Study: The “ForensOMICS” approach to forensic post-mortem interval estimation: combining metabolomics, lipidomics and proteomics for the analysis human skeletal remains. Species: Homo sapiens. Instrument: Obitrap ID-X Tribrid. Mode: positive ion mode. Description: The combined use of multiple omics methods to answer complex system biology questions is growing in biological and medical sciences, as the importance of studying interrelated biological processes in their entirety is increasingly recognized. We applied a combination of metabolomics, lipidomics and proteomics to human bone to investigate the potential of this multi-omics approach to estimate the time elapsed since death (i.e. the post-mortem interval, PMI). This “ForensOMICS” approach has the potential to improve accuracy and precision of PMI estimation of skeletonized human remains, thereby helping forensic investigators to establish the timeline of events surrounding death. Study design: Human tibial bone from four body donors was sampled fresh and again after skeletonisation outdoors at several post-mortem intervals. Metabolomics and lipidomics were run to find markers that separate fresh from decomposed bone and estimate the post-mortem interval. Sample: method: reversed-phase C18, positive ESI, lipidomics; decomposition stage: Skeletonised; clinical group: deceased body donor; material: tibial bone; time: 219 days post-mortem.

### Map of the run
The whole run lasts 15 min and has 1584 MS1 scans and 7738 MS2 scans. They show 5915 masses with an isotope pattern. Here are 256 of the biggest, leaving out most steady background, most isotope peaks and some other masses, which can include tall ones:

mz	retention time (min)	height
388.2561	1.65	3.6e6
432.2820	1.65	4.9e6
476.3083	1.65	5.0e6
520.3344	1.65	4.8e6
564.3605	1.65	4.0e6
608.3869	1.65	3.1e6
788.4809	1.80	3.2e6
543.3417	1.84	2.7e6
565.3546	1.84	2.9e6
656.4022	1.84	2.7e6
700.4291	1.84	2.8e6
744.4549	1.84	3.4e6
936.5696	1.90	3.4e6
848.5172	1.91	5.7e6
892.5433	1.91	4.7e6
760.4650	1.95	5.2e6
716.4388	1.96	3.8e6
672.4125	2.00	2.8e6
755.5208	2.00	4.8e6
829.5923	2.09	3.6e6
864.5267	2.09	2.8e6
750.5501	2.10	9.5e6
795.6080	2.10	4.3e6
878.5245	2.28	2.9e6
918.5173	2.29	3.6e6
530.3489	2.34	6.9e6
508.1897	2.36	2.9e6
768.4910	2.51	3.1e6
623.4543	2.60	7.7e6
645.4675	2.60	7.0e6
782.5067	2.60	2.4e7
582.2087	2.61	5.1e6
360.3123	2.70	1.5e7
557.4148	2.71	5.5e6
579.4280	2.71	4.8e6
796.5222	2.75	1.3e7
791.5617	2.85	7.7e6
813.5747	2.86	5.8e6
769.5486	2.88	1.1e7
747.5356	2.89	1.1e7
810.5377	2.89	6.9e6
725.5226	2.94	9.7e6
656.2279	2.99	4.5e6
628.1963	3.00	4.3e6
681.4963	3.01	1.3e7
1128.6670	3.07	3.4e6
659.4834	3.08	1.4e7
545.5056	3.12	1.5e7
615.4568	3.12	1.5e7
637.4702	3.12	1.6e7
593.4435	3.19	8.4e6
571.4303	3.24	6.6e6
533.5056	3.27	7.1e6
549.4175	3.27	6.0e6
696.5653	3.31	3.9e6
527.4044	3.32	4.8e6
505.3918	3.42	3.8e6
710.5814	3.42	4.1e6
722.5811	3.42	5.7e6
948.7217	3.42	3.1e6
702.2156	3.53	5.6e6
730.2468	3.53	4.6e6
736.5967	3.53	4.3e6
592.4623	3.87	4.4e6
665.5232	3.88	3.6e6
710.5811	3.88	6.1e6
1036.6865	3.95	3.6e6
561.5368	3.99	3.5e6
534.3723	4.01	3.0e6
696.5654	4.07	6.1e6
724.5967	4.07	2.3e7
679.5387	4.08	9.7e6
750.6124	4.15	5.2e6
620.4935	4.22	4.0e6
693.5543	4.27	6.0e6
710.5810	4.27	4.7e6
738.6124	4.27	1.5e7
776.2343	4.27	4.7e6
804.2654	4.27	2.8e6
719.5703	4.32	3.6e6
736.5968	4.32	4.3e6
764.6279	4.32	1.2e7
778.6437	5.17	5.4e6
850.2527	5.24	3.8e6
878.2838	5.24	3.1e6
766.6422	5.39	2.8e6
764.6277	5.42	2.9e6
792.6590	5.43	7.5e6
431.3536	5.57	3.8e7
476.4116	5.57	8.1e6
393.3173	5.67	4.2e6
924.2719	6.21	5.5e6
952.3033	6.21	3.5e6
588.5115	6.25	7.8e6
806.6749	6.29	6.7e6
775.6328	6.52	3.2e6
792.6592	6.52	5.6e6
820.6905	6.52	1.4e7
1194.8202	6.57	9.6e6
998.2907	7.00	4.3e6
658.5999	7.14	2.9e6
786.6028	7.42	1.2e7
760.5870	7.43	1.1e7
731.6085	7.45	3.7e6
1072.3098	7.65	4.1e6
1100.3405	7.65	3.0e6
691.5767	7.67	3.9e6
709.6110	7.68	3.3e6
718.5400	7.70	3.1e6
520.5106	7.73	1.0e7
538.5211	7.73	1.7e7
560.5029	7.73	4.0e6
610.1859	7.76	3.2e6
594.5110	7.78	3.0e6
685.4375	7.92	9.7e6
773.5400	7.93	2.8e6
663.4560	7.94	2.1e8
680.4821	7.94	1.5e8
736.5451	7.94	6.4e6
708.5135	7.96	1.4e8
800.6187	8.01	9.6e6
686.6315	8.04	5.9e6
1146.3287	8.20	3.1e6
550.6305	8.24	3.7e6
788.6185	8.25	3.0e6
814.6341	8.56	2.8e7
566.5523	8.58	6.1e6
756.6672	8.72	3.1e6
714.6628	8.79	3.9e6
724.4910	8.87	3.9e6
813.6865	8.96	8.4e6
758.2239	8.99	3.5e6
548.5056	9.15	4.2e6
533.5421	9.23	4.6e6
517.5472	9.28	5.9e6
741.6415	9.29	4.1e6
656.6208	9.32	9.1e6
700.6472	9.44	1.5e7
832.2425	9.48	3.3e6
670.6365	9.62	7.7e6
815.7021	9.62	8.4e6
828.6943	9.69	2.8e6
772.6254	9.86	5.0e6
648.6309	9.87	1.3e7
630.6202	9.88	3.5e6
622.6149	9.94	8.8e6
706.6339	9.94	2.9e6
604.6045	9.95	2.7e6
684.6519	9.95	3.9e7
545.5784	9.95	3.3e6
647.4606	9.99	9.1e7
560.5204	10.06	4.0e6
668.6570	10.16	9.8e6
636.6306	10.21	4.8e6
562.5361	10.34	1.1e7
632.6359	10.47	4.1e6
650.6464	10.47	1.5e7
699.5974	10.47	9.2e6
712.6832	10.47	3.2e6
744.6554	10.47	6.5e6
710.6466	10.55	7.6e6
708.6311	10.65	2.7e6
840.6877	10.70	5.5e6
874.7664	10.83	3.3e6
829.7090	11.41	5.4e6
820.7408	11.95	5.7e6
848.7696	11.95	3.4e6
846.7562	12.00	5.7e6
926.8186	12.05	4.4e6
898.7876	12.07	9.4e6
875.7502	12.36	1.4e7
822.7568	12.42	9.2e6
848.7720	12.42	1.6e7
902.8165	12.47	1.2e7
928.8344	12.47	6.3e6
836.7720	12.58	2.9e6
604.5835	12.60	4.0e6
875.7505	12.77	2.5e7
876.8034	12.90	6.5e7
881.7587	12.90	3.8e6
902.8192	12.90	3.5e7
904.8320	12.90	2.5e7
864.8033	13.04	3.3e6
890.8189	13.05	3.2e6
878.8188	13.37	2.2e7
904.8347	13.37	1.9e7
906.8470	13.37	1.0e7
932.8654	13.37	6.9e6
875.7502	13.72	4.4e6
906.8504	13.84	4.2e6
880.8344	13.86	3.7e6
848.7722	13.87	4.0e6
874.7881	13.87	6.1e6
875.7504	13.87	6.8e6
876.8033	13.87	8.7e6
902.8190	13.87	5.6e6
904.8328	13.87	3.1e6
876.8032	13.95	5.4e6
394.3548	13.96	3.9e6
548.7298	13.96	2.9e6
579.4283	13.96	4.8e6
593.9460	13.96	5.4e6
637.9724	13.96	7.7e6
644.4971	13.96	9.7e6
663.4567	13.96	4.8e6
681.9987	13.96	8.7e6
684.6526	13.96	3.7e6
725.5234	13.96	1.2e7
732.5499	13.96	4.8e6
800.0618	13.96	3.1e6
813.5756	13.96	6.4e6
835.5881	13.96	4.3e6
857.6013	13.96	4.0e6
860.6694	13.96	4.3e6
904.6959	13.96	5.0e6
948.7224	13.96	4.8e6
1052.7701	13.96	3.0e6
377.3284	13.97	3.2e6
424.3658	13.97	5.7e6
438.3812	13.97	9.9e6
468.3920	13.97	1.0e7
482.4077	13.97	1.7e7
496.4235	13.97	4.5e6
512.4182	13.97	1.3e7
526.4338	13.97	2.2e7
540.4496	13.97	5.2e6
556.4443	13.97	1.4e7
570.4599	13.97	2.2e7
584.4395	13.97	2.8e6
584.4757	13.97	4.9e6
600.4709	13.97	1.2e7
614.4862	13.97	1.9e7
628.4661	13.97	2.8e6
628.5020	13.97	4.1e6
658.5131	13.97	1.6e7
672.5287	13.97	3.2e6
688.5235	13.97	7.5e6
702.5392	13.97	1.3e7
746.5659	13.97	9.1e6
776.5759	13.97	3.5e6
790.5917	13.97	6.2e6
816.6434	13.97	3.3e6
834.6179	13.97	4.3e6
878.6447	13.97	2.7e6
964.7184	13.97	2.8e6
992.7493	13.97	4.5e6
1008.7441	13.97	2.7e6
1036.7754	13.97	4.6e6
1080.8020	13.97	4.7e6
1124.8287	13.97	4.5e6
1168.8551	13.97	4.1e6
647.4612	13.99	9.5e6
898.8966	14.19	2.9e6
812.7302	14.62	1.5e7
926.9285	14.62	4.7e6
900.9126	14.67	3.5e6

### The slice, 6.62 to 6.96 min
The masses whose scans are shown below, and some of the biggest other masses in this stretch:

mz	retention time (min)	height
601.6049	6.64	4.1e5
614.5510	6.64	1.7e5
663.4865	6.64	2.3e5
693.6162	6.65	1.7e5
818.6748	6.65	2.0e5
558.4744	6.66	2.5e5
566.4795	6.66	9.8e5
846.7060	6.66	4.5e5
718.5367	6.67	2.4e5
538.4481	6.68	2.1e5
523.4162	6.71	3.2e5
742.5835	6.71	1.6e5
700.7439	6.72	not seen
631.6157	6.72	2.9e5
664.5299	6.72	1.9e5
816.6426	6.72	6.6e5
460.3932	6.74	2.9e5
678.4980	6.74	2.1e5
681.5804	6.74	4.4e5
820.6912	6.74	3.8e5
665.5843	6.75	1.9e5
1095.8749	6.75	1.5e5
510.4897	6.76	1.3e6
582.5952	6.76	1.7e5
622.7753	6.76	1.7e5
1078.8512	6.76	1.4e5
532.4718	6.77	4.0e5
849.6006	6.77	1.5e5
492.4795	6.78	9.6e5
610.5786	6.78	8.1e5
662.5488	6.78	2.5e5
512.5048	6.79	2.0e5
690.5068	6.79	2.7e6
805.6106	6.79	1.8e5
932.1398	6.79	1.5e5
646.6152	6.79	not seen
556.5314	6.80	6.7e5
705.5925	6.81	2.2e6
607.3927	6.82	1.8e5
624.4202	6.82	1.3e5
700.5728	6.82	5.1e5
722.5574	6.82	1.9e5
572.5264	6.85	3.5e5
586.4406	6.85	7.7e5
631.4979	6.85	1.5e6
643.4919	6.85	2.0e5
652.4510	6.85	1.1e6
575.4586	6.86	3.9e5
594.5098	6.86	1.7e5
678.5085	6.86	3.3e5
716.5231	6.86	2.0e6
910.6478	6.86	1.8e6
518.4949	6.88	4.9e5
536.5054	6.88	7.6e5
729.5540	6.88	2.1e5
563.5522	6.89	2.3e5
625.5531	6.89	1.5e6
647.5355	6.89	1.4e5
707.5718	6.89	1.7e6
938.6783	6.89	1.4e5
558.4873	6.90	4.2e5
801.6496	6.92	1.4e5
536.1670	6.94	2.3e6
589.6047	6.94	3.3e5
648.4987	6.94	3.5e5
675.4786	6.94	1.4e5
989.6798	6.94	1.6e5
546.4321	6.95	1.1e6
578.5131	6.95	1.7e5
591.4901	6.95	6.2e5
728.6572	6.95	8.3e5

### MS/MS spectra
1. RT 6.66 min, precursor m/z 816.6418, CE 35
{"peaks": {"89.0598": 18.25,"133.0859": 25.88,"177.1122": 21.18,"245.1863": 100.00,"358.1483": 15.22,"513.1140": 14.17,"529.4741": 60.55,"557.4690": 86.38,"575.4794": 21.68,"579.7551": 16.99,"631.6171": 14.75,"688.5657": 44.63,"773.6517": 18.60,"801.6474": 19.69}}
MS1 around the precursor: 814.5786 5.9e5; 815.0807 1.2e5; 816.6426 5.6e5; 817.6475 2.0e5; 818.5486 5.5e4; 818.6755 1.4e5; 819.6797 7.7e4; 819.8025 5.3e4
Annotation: The ion is C42H90NO13+. A better scan would help confirm this.

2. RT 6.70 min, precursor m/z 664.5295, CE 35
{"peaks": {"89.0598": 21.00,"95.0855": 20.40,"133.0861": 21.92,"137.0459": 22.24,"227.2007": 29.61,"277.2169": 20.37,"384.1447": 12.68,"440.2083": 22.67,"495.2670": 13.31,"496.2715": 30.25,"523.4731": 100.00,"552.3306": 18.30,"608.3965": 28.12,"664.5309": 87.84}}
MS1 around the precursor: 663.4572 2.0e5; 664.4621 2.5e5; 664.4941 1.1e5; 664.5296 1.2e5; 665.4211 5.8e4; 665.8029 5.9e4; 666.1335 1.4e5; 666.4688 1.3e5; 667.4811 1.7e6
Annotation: Fragments with one fitting formula: 137.0459 C5H5N4O+, 95.0855 C7H11+, 89.0598 C4H9O2+. Often a marker: 89.0598 (polyethylene glycol unit); isomers are possible. No formula scored well. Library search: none. The spectrum may be mixed.

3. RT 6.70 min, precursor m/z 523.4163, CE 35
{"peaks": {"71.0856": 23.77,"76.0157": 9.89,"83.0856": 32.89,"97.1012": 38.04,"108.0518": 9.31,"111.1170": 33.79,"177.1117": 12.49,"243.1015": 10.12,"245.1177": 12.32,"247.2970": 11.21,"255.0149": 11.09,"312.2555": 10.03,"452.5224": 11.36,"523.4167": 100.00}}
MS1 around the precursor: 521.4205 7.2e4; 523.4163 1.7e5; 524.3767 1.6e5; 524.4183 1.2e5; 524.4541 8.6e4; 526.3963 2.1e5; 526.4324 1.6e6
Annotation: Formula candidates: C35H55O3+ 0.57. Under C35H55O3+: peaks explained: 111.1170 C8H15+, 97.1012 C7H13+, 83.0856 C6H11+, 71.0856 C5H11+. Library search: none.

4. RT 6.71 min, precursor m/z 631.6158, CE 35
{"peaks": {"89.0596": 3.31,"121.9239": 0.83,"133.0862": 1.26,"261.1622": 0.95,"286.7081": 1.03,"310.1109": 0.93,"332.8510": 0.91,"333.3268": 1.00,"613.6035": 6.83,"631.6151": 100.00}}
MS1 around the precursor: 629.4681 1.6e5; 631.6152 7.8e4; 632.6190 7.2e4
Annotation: Losses from the precursor: H2O to 613.6035. Fragments with one fitting formula: 89.0596 C4H9O2+. Often a marker: 89.0596 (polyethylene glycol unit); isomers are possible. No formula scored well. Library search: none.

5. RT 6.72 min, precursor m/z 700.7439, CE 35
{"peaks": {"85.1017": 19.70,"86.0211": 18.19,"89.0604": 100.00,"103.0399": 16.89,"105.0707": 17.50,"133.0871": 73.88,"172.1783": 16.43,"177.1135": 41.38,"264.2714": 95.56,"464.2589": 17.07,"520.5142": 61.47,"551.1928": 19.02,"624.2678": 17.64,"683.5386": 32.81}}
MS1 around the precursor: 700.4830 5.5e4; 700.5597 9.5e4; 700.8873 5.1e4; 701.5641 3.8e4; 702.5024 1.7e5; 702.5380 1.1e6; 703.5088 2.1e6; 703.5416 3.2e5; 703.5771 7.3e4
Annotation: Fragments with one fitting formula: 89.0604 C4H9O2+, 85.1017 C6H13+. Often a marker: 89.0604 (polyethylene glycol unit); isomers are possible. No formula scored well. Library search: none.

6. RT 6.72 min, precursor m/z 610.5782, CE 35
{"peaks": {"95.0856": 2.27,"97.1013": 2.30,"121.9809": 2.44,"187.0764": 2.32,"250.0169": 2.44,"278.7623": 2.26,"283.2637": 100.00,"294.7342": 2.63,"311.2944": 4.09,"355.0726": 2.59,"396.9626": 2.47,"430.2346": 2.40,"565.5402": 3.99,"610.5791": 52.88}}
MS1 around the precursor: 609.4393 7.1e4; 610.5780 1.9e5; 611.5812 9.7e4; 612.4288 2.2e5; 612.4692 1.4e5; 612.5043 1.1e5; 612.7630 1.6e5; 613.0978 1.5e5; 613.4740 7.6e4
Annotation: Best ion formula, uncertain: C38H76NO4+. Estimated probability 0.82.
Candidates for C38H76NO4 [M]+, with the chance of each: bis(2-hexadecanoyloxyethyl)-dimethylazanium, CCCCCCCCCCCCCCCC(=O)OCC[N+](C)(C)CCOC(=O)CCCCCCCCCCCCCCC: 36%; something else: 64%

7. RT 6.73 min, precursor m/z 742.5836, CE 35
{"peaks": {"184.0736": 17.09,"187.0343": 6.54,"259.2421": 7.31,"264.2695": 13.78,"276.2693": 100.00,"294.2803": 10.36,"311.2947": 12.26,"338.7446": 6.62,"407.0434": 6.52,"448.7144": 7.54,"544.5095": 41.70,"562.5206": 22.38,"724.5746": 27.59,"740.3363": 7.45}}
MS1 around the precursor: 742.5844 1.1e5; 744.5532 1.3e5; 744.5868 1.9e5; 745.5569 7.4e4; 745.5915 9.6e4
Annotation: Losses from the precursor: C6H12O6 to 562.5206. Fragments: 724.5746 C42H78NO8+, 562.5206 C36H68NO3+, 544.5095 C36H66NO2+, 276.2693 C19H34N+. Likely formula C42H79NO9 ([M+H]+, ion C42H80NO9+). Estimated probability 0.85. Class: Sphingolipids.

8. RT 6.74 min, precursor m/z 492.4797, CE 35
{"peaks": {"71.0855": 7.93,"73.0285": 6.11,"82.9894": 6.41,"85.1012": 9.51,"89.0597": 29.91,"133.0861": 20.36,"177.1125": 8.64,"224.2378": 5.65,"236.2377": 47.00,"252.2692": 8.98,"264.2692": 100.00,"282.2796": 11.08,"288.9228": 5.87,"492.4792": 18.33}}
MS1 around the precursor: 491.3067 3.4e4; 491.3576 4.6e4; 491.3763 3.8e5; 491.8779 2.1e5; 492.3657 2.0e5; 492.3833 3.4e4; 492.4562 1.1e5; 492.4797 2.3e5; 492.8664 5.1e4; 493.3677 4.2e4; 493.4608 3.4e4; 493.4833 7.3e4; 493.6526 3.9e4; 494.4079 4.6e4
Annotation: Fragment formulas: 282.2796 C18H36NO+, 264.2692 C18H34N+, 236.2377 C16H30N+. A weak lead: Cer 32:1;O2, C32H63NO3, [M+H-H2O]+. Estimated probability 0.56. The spectrum may be mixed.

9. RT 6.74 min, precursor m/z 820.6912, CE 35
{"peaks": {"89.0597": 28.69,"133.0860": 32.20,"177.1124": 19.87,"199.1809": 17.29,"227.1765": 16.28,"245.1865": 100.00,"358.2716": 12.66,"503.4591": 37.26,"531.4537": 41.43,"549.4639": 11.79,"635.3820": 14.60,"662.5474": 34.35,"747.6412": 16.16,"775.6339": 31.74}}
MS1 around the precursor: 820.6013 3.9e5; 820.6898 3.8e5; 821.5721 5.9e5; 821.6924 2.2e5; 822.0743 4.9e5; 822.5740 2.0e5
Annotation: Losses from the precursor: C2H7N to 775.6339. Fragments with one fitting formula: 89.0597 C4H9O2+. Often a marker: 89.0597 (polyethylene glycol unit); isomers are possible. No formula scored well. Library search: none. The spectrum may be mixed.

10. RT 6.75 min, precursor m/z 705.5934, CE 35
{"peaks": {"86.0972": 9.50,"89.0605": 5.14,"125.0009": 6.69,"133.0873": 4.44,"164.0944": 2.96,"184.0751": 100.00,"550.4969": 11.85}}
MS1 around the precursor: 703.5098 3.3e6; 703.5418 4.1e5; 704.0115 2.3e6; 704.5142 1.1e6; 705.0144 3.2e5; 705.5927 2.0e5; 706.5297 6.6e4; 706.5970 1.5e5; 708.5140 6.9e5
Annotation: Fragments: 550.4969 C31H69NO4P+, 184.0751 C12H10NO+. The ion is C39H82N2O6P+. Estimated probability 1.00. The spectrum may be mixed.

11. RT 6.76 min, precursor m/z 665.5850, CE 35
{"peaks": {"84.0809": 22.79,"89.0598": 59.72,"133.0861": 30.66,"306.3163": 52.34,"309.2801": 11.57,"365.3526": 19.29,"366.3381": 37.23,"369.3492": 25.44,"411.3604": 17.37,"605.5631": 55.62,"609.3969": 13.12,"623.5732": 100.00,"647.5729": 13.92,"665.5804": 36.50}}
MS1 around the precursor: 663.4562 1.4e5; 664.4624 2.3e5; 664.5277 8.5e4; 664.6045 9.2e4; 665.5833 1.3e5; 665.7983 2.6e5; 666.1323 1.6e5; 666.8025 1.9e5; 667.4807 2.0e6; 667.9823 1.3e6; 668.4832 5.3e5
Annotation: Losses from the precursor: C2H2O to 623.5732, C2H4O2 to 605.5631. Fragments with one fitting formula: 89.0598 C4H9O2+, 84.0809 C5H10N+. Often a marker: 89.0598 (polyethylene glycol unit), 84.0809 (lysine or pipecolate immonium); isomers are possible. No formula scored well. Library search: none. The spectrum may be mixed.

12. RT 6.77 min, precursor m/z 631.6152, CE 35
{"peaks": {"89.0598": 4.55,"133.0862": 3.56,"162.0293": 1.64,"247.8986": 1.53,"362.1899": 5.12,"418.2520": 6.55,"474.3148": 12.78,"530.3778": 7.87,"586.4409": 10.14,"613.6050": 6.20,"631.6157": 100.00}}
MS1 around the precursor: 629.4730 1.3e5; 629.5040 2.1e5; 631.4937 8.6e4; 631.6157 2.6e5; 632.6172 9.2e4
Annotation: Losses from the precursor: H2O to 613.6050. Fragments with one fitting formula: 89.0598 C4H9O2+. Often a marker: 89.0598 (polyethylene glycol unit); isomers are possible. No formula scored well. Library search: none.

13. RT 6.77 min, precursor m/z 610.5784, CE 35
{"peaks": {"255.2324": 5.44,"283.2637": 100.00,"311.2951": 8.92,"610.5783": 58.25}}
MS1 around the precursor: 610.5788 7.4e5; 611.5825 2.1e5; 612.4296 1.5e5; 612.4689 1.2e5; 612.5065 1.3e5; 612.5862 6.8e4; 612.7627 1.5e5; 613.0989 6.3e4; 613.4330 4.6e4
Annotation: The ion is C38H76NO4+. Estimated probability 1.00.

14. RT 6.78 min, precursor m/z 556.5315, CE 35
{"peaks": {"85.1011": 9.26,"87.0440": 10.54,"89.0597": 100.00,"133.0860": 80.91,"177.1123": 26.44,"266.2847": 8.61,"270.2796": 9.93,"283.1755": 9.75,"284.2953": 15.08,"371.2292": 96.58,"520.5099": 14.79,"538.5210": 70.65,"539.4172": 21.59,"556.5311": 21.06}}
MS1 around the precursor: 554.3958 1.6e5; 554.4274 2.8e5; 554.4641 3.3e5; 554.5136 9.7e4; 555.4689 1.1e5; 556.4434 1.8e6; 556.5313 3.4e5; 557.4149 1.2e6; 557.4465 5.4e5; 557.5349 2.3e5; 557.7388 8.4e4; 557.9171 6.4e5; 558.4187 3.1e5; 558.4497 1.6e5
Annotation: Losses from the precursor: H2O to 538.5210. Fragment formulas: 538.5210 C34H68NO3+, 520.5099 C34H66NO2+, 284.2953 C18H38NO+, 270.2796 C17H36NO+, 87.0440 C4H7O2+, 85.1011 C6H13+. Best ion formula, uncertain: C34H70NO4+. Estimated probability 0.66. The spectrum may be mixed.

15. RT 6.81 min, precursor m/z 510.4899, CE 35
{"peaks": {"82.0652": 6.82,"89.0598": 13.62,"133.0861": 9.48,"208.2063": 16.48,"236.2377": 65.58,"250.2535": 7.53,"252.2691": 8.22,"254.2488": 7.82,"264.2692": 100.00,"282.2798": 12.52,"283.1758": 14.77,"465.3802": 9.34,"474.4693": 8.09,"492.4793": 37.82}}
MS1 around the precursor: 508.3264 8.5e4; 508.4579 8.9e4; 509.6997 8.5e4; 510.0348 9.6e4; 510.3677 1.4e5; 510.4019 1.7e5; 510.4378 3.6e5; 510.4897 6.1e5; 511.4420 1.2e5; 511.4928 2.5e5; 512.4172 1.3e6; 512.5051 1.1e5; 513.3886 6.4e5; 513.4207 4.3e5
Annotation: Appears at about the same time as scan 8, and the two masses fit one molecule, C32H63NO3, as [M+H-H2O]+ there and [M+H]+ here. Losses from the precursor: H2O to 492.4793. Fragment formulas: 492.4793 C32H62NO2+, 264.2692 C18H34N+, 236.2377 C16H30N+. A weak lead: Cer 32:1;O2, C32H63NO3, [M+H]+. Estimated probability 0.55. The spectrum may be mixed.

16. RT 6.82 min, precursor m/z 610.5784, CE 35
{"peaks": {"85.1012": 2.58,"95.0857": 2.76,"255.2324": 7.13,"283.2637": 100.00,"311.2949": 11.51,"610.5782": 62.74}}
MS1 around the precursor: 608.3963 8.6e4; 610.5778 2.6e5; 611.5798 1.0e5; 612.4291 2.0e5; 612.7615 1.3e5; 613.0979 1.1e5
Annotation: Fragment formulas: 311.2949 C20H39O2+, 283.2637 C18H35O2+, 255.2324 C16H31O2+. Best ion formula, uncertain: C38H76NO4+. Estimated probability 0.82.
Candidates for C38H76NO4 [M]+, with the chance of each: bis(2-hexadecanoyloxyethyl)-dimethylazanium, CCCCCCCCCCCCCCCC(=O)OCC[N+](C)(C)CCOC(=O)CCCCCCCCCCCCCCC: 36%; something else: 64%

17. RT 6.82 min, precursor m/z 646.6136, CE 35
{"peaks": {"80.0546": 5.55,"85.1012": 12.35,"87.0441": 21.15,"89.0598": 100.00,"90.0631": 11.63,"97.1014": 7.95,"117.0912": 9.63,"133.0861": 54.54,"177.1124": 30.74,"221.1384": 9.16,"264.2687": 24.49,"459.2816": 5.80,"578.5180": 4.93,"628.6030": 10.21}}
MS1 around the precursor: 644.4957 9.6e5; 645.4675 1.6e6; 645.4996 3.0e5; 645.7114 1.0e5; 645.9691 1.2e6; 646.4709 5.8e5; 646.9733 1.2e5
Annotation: Losses from the precursor: H2O to 628.6030. Fragments with one fitting formula: 117.0912 C6H13O2+, 97.1014 C7H13+, 89.0598 C4H9O2+, 87.0441 C4H7O2+, 85.1012 C6H13+. Often a marker: 89.0598 (polyethylene glycol unit); isomers are possible. No formula scored well. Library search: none.

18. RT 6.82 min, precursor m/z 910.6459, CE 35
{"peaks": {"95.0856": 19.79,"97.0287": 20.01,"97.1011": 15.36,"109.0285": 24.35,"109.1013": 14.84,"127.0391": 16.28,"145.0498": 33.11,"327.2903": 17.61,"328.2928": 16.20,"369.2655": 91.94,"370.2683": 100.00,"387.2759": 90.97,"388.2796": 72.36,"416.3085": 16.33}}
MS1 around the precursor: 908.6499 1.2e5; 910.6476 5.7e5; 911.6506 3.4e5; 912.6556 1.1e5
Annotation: Fragments with one fitting formula: 145.0498 C6H9O4+, 127.0391 C6H7O3+, 109.0285 C6H5O2+, 97.0287 C5H5O2+, 95.0856 C7H11+. No formula scored well. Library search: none.

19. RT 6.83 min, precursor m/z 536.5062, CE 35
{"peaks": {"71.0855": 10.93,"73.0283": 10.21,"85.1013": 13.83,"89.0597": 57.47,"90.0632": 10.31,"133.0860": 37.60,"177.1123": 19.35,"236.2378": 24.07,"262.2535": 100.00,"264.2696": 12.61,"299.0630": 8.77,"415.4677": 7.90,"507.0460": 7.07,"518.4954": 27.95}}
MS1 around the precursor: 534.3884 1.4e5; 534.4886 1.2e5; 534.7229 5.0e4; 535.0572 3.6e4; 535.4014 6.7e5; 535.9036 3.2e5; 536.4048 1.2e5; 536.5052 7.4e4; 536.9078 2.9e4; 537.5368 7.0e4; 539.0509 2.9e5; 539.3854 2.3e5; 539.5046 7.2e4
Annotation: A weak lead: Cer 34:2;O2, C34H65NO3, [M+H]+. Estimated probability 0.55. The spectrum may be mixed.

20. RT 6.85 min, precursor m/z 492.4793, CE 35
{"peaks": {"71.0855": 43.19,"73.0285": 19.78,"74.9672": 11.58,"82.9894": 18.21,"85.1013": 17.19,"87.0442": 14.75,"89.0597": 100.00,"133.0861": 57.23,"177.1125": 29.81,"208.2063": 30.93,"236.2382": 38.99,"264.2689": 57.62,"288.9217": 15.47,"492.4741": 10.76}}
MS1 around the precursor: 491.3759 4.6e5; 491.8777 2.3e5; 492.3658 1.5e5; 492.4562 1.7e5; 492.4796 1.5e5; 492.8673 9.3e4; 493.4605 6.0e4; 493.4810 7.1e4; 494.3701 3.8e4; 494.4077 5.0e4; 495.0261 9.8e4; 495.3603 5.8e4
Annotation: A weak lead: Cer 32:1;O2, C32H63NO3, [M+H-H2O]+. A better scan would help confirm this. Estimated probability 0.57. The spectrum may be mixed.

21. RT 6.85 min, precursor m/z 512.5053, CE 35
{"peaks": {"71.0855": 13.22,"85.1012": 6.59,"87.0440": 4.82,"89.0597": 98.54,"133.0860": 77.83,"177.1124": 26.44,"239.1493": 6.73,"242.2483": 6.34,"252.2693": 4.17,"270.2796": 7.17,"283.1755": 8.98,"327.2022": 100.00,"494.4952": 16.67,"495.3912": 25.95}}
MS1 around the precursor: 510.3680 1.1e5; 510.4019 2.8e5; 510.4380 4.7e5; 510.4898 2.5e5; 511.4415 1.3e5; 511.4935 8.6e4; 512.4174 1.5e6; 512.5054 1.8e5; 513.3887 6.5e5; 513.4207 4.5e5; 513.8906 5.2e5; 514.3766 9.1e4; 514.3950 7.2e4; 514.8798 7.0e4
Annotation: The ion is C32H66NO3+. Estimated probability 0.95. Class: Sphingolipids. The spectrum may be mixed.

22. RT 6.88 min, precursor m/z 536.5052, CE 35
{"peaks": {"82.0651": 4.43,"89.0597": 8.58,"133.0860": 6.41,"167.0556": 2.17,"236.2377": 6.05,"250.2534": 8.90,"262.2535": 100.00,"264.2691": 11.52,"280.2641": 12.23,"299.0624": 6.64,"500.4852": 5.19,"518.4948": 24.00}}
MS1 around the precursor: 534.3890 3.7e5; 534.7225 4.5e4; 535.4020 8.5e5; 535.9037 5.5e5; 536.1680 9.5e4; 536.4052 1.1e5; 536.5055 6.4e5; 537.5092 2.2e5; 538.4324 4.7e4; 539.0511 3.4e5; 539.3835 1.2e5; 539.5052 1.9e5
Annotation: Assigned product ions: 518.4948 C34H64NO2+, 280.2641 C18H34NO+, 262.2535 C18H32N+. A weak lead: Cer 34:2;O2, C34H65NO3, [M+H]+. Estimated probability 0.51. The spectrum may be mixed.

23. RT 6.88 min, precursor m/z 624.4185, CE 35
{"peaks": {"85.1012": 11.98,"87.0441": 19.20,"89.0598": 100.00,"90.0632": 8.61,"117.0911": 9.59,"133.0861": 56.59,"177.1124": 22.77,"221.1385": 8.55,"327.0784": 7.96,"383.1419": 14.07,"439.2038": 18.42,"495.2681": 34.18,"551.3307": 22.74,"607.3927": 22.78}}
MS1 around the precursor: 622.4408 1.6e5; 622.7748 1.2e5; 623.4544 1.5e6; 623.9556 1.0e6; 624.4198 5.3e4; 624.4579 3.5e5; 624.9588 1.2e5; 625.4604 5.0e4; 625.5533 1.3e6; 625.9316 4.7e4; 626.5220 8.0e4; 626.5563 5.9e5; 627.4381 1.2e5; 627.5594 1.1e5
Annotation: Fragments with one fitting formula: 117.0911 C6H13O2+, 89.0598 C4H9O2+, 87.0441 C4H7O2+, 85.1012 C6H13+. Often a marker: 89.0598 (polyethylene glycol unit); isomers are possible. No formula scored well. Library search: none. The spectrum may be mixed.

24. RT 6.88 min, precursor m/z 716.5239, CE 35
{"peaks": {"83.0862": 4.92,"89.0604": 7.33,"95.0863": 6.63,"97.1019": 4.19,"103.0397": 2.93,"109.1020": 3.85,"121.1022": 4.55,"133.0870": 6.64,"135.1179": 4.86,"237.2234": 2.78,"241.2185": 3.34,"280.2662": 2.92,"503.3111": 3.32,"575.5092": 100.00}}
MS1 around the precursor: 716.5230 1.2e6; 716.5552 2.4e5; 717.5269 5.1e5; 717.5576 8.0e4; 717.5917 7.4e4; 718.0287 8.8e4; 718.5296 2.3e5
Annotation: Best ion formula, uncertain: C39H75NO8P+.

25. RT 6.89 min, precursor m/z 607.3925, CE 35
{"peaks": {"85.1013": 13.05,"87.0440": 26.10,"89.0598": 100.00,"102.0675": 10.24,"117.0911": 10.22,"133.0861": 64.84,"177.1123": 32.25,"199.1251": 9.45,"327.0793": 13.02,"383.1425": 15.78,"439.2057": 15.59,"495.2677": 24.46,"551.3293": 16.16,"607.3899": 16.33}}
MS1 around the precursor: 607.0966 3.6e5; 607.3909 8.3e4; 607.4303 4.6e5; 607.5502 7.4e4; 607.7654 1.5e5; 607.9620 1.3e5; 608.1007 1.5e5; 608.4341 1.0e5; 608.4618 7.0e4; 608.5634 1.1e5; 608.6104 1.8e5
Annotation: Best ion formula, uncertain: C38H56O4P+. The spectrum may be mixed.

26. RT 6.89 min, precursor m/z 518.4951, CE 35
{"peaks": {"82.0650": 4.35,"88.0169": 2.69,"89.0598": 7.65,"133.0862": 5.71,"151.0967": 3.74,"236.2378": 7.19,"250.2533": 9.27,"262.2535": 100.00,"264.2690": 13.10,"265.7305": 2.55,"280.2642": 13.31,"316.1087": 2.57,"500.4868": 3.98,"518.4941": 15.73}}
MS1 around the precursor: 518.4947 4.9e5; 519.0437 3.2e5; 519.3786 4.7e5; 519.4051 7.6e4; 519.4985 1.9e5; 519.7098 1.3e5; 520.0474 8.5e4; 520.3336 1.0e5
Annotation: Likely formula C34H65NO3 ([M+H-H2O]+, ion C34H64NO2+). Estimated probability 0.96. Class: Sphingolipids.

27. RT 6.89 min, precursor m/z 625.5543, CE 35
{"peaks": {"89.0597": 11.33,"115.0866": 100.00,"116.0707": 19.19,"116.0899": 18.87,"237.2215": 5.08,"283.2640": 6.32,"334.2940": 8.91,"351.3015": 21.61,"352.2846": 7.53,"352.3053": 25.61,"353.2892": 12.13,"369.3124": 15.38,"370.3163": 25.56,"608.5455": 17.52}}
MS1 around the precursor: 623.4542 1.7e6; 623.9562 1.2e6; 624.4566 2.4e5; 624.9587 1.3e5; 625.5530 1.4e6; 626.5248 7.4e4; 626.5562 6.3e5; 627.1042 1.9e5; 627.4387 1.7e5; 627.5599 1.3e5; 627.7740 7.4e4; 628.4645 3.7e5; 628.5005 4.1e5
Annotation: Likely formula C37H72N2O5 ([M+H]+, ion C37H73N2O5+). Estimated probability 0.71.
Candidates for C37H72N2O5 [M+H]+, with the chance of each: 5-amino-2-(9-decanoyloxydocosanoylamino)pentanoic acid, CCCCCCCCCCCCCC(CCCCCCCC(=O)NC(CCCN)C(=O)O)OC(=O)CCCCCCCCC: 6%; 5-amino-2-(9-undecanoyloxyhenicosanoylamino)pentanoic acid, CCCCCCCCCCCCC(CCCCCCCC(=O)NC(CCCN)C(=O)O)OC(=O)CCCCCCCCCC: 4%; 5-amino-2-(9-dodecanoyloxyicosanoylamino)pentanoic acid, CCCCCCCCCCCC(=O)OC(CCCCCCCCCCC)CCCCCCCC(=O)NC(CCCN)C(=O)O: 3%; something else: 87%

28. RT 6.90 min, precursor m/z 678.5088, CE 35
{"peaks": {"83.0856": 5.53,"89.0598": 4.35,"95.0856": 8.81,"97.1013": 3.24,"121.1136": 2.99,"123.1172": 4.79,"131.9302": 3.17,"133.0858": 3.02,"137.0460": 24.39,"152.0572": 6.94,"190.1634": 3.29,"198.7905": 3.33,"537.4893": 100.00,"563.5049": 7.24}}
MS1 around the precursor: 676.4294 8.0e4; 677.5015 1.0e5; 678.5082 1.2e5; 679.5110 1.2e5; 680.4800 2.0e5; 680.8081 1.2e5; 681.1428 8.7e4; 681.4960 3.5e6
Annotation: Losses from the precursor: C2H8NO4P to 537.4893. Fragments with one fitting formula: 137.0460 C5H5N4O+, 95.0856 C7H11+, 83.0856 C6H11+. No formula scored well. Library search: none.

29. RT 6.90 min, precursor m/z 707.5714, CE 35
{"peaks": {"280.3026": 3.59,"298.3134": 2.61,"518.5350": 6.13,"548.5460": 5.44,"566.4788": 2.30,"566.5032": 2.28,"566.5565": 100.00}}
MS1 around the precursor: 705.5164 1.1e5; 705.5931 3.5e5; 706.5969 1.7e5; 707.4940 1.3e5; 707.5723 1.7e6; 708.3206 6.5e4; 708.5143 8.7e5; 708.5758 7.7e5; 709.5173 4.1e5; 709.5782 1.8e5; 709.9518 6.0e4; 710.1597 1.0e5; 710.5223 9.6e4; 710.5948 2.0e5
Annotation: Likely formula C38H79N2O7P ([M+H]+, ion C38H80N2O7P+). Estimated probability 0.97.

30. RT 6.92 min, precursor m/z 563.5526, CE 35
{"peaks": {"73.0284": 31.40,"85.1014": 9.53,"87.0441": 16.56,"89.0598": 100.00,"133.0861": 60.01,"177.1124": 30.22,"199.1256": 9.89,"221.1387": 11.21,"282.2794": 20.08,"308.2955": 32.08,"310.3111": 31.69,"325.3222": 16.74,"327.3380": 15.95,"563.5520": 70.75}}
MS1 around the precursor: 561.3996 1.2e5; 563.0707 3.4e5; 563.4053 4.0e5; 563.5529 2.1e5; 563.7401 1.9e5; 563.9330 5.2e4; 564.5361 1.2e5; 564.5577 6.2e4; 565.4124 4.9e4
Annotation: Best ion formula, uncertain: C36H71N2O2+. Another ion of the same compound would help confirm this. Estimated probability 0.86. The spectrum may be mixed.

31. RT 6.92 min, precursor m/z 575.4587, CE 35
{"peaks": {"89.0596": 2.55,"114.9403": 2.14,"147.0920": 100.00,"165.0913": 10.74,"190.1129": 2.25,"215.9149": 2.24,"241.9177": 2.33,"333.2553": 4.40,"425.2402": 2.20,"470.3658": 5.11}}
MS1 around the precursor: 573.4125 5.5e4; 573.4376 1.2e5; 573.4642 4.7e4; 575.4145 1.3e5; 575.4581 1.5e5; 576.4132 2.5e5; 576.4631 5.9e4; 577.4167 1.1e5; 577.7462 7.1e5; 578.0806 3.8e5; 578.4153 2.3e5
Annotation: Fragments with one fitting formula: 165.0913 C10H13O2+, 147.0920 C9H11N2+. Formula candidates: C38H59N2O2+ 0.58. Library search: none.

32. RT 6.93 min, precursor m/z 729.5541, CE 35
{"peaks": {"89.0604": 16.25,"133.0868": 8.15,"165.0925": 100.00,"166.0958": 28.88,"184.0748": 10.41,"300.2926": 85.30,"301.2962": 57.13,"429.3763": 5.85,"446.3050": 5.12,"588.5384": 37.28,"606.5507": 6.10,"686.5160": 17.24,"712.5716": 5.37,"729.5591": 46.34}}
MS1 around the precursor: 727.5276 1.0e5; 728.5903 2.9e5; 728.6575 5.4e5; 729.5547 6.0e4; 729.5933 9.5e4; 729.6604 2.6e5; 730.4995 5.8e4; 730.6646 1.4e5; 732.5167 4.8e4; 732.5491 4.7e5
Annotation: Appears at about the same time as scan 29, and together they fit one molecule, C38H79N2O7P, as [M+H]+ there and [M+Na]+ here. So this ion is probably C38H79N2NaO7P+.

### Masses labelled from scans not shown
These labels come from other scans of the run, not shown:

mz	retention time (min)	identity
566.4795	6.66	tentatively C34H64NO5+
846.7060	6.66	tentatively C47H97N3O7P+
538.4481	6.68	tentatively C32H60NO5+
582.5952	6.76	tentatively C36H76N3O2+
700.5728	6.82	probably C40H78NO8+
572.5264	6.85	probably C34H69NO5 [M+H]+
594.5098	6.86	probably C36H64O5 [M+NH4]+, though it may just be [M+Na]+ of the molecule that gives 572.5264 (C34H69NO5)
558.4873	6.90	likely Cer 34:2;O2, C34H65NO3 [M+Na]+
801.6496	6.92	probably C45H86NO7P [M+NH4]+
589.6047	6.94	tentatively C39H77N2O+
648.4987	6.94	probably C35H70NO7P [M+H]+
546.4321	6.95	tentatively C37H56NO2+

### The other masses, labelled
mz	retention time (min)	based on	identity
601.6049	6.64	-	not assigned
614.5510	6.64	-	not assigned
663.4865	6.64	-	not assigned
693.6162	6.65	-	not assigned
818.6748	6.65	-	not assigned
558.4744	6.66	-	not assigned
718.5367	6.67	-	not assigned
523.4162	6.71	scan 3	not assigned
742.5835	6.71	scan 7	probably C42H79NO9 [M+H]+
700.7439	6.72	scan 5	not assigned
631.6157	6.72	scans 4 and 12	not assigned
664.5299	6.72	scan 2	not assigned
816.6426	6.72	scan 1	probably C42H90NO13+
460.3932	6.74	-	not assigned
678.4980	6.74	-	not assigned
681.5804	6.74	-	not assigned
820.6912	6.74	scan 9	not assigned
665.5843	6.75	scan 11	not assigned
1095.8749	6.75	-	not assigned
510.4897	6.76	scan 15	tentatively Cer 32:1;O2, C32H63NO3 [M+H]+ (the spectrum may be mixed)
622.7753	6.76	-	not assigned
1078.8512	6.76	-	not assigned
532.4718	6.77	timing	probably [M+Na]+ of the molecule that gives 510.4897 (tentatively Cer 32:1;O2)
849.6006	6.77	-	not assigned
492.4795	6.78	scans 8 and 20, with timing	probably [M+H-H2O]+ of the molecule that gives 510.4897 (tentatively Cer 32:1;O2)
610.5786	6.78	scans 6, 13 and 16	tentatively C38H76NO4+
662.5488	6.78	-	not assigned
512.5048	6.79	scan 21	C32H66NO3+ (the spectrum may be mixed)
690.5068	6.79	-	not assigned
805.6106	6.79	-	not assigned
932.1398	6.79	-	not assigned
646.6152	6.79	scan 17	not assigned
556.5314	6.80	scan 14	tentatively C34H70NO4+ (the spectrum may be mixed)
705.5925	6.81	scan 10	C39H82N2O6P+ (the spectrum may be mixed)
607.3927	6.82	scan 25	tentatively C38H56O4P+ (the spectrum may be mixed)
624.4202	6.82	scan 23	not assigned
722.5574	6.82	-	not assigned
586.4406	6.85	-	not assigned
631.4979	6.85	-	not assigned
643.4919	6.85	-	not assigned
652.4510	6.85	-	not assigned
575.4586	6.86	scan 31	not assigned
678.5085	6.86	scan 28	not assigned
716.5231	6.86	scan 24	tentatively C39H75NO8P+
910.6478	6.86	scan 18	not assigned
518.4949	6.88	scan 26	probably C34H65NO3 [M+H-H2O]+
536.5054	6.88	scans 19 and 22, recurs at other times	tentatively Cer 34:2;O2, C34H65NO3 [M+H]+ (the spectrum may be mixed) (perhaps background, or a peak's tail)
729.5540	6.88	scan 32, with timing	probably [M+Na]+ of the molecule that gives 707.5718 (C38H79N2O7P)
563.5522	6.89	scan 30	tentatively C36H71N2O2+ (the spectrum may be mixed)
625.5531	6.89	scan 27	probably C37H72N2O5 [M+H]+
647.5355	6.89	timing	probably [M+Na]+ of the molecule that gives 625.5531 (C37H72N2O5)
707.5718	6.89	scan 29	probably C38H79N2O7P [M+H]+
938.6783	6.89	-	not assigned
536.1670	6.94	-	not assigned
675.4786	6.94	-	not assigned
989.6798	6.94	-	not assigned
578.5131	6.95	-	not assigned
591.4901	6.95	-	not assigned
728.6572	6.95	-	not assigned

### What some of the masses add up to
- At 6.76 min, 3 masses probably come from one molecule, tentatively Cer 32:1;O2 (C32H63NO3): 510.4897 [M+H]+, 532.4718 [M+Na]+ and 492.4795 [M+H-H2O]+.
- At 6.89 min, 2 masses probably come from one molecule, C38H79N2O7P: 707.5718 [M+H]+ and 729.5540 [M+Na]+.
- At 6.89 min, 2 masses probably come from one molecule, C37H72N2O5: 625.5531 [M+H]+ and 647.5355 [M+Na]+.